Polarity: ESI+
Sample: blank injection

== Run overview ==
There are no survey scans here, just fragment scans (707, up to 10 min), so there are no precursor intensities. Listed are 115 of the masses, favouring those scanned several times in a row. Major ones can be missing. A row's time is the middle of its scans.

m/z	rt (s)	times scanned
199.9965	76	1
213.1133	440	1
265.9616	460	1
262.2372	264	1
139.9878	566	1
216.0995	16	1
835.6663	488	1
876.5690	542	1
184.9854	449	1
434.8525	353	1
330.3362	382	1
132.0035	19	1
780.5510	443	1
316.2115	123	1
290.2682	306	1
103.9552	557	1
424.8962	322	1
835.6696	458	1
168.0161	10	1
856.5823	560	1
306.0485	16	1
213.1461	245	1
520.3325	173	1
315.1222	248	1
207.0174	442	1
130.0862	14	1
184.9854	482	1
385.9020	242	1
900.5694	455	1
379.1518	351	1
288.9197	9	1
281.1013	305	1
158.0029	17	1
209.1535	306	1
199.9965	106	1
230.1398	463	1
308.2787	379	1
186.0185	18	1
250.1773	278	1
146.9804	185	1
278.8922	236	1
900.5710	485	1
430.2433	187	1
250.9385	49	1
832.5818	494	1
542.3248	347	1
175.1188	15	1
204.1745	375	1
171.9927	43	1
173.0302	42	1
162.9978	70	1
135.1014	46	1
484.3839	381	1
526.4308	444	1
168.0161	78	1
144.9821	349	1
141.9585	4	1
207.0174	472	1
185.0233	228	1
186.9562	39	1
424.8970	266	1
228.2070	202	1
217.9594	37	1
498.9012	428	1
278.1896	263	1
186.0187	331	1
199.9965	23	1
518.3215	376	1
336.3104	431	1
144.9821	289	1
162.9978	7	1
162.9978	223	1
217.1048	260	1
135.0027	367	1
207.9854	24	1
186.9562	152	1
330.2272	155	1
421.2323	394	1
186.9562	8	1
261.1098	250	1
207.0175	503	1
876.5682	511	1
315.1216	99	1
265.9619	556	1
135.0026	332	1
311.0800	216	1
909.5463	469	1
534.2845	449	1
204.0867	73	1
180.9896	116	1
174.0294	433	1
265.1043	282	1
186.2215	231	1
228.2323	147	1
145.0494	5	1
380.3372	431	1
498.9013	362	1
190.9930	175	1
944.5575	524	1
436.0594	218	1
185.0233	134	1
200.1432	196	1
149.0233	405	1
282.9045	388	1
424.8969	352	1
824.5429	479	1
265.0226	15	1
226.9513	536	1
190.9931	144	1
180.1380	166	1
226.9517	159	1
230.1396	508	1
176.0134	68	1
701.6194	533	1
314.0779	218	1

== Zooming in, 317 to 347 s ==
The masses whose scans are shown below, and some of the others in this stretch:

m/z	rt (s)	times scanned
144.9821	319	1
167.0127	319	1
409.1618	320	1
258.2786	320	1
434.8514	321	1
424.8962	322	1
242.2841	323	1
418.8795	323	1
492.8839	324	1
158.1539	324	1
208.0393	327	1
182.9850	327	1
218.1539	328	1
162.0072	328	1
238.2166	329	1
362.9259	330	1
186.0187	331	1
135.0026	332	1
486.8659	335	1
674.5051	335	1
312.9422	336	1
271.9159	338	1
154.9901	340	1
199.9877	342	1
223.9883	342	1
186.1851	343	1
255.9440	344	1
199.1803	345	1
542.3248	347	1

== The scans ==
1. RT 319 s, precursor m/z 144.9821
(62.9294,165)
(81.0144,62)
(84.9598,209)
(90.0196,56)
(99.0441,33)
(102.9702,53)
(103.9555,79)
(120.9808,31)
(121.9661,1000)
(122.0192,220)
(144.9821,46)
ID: Likely inorganic or metal-containing ion.

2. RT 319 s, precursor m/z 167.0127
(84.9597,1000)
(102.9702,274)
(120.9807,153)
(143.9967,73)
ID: Likely inorganic or metal-containing ion.

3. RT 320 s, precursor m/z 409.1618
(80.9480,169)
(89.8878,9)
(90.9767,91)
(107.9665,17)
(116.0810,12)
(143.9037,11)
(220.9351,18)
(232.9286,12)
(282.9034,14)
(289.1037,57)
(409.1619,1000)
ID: The ion is C22H26NaO6+. This ion alone may not settle the call.

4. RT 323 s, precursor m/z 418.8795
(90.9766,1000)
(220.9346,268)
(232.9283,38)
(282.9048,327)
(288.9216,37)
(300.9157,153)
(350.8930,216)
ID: Likely inorganic or metal-containing ion.

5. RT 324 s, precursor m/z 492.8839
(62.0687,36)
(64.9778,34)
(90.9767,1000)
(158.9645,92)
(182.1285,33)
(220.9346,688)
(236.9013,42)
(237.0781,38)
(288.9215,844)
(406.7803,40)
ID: Likely inorganic or metal-containing ion.

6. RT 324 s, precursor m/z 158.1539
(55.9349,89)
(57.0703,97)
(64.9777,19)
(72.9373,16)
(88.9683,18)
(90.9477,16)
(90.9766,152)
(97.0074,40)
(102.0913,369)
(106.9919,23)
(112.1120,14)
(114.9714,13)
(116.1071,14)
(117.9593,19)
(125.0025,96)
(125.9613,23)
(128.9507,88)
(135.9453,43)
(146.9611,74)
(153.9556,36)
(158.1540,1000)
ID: C9H20NO+; most likely C9H19NO as [M+H]+. No structure assigned.

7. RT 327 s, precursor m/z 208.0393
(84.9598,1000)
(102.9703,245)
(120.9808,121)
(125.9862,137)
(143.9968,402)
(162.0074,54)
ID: Probably not a sample metabolite as such: calcium adduct ion, CaC7H10N3O2+.

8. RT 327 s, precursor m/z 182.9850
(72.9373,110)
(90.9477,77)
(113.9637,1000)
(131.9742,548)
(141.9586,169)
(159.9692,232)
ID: Likely inorganic or metal-containing ion.

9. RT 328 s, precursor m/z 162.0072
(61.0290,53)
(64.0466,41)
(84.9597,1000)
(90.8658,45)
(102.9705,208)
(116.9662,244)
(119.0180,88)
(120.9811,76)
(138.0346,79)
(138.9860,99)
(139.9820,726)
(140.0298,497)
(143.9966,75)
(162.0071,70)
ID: Likely inorganic or metal-containing ion.

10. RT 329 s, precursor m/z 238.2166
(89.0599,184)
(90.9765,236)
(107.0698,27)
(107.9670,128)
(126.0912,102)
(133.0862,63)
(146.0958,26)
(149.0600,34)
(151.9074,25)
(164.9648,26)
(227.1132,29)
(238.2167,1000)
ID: Tentative composition C15H28NO+. This spectrum alone may not be enough to confirm it.

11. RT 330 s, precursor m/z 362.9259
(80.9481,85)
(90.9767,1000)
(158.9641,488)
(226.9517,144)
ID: Likely salt cluster ion.

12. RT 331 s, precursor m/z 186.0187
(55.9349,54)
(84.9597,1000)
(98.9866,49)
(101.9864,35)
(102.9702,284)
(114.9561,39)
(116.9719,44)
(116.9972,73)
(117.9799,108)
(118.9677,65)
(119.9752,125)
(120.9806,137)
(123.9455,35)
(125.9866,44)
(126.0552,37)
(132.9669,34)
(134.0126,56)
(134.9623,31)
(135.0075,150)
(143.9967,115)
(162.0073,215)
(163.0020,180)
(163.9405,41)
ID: Probably not a sample metabolite as such: calcium adduct ion, CaC4H8N3O3+.

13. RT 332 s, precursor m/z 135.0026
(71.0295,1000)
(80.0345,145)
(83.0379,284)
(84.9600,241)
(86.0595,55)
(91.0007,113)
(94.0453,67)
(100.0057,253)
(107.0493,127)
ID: Unknown.

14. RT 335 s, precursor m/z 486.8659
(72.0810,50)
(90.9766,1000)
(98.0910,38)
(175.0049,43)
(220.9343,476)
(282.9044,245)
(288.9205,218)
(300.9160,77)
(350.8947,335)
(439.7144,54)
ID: Likely inorganic or metal-containing ion.

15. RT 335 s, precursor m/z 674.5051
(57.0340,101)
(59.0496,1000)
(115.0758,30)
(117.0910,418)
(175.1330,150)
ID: Likely PPG (11), CC(O)COC(C)COC(C)COC(C)COC(C)COC(C)COC(C)COC(C)COC(C)COC(C)COC(C)CO (C33H68O12, [M+NH4]+). Class: Organooxygen compounds.
Candidates for C33H68O12 [M+NH4]+, with the chance of each:
  PPG (11), CC(O)COC(C)COC(C)COC(C)COC(C)COC(C)COC(C)COC(C)COC(C)COC(C)COC(C)CO, p=82%
  none of these, p=18%
Peak formulas, by exact mass:
  57.0340 = C3H5O+
  59.0496 = C3H7O+
  117.0910 = C6H13O2+
  175.1330 = C9H19O3+

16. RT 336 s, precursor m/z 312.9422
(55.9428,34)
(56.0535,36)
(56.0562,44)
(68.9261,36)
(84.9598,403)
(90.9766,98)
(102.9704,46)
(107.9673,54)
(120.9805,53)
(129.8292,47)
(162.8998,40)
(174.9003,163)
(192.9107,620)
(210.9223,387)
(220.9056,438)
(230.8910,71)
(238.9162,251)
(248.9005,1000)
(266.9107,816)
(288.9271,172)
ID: Likely inorganic or metal-containing ion.

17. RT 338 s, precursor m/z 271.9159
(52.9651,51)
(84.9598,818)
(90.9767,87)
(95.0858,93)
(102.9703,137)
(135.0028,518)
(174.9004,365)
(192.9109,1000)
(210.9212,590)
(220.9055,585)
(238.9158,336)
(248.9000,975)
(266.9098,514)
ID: Likely inorganic or metal-containing ion.

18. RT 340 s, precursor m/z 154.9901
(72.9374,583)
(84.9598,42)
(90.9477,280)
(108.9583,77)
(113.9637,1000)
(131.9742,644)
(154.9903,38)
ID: Likely inorganic or metal-containing ion.

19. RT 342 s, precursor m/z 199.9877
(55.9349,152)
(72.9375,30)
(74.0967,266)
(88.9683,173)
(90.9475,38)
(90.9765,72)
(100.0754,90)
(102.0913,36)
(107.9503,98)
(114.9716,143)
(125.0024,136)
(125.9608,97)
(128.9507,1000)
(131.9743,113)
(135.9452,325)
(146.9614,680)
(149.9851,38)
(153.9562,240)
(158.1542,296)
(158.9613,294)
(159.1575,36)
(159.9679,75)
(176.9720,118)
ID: Likely inorganic or metal-containing ion.

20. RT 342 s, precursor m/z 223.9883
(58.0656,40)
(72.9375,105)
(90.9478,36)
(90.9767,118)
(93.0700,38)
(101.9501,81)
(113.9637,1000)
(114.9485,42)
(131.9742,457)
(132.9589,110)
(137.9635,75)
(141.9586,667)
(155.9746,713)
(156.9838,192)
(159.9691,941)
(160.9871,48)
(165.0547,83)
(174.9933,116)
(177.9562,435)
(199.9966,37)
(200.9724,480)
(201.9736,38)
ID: Likely inorganic or metal-containing ion.

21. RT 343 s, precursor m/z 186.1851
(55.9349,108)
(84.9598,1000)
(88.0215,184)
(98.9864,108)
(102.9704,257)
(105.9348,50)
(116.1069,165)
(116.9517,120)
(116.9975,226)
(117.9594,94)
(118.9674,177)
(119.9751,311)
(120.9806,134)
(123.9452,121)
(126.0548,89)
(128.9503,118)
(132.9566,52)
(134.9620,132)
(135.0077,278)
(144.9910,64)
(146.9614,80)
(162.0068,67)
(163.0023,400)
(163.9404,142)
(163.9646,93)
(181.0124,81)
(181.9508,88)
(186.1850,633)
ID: C11H24NO+; most likely C11H23NO as [M+H]+. No structure assigned. Much of the strong signal is not assigned to this ion.

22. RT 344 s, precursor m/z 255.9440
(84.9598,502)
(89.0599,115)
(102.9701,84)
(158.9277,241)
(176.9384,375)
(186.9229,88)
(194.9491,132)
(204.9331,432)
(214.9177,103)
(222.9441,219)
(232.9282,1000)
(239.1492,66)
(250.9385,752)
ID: Likely inorganic or metal-containing ion.

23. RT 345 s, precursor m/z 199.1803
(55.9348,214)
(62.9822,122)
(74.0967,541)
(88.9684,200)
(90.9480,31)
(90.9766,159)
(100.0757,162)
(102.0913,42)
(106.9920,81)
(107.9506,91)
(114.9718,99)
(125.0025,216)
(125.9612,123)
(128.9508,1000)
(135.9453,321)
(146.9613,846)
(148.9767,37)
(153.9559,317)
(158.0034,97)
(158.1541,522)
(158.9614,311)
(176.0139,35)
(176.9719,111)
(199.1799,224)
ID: Tentative composition C11H23N2O+. Much of the strong signal is not assigned to this ion.

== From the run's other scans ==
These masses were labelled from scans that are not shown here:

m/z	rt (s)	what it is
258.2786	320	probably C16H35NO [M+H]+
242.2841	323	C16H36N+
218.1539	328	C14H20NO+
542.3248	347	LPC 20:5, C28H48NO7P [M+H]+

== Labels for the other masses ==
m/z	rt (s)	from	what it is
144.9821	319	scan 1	probably an inorganic or metal-containing ion
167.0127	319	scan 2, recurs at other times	probably an inorganic or metal-containing ion (perhaps background, or a peak's tail)
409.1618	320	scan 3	probably C22H26NaO6+
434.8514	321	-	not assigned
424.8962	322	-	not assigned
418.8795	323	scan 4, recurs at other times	probably an inorganic or metal-containing ion (perhaps background, or a peak's tail)
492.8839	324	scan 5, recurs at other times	probably an inorganic or metal-containing ion (perhaps background, or a peak's tail)
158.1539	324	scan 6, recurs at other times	probably C9H19NO [M+H]+ (perhaps background, or a peak's tail)
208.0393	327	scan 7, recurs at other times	probably a calcium adduct ion (perhaps background, or a peak's tail)
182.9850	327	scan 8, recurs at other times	probably an inorganic or metal-containing ion (perhaps background, or a peak's tail)
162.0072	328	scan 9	probably an inorganic or metal-containing ion
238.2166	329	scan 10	tentatively C15H28NO+
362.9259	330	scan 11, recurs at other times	probably a salt cluster ion (perhaps background, or a peak's tail)
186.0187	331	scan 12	probably a calcium adduct ion
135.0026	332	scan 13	not assigned
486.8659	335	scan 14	probably an inorganic or metal-containing ion
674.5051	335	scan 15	likely PPG (11), C33H68O12 [M+NH4]+, usually a lab contaminant
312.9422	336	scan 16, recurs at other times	probably an inorganic or metal-containing ion (perhaps background, or a peak's tail)
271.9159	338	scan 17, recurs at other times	probably an inorganic or metal-containing ion (perhaps background, or a peak's tail)
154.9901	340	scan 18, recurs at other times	probably an inorganic or metal-containing ion (perhaps background, or a peak's tail)
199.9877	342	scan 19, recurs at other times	probably an inorganic or metal-containing ion (perhaps background, or a peak's tail)
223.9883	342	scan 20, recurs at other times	probably an inorganic or metal-containing ion (perhaps background, or a peak's tail)
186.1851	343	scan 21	probably C11H23NO [M+H]+ (the spectrum may be mixed)
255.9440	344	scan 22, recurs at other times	probably an inorganic or metal-containing ion (perhaps background, or a peak's tail)
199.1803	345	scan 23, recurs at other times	tentatively C11H23N2O+ (the spectrum may be mixed) (perhaps background, or a peak's tail)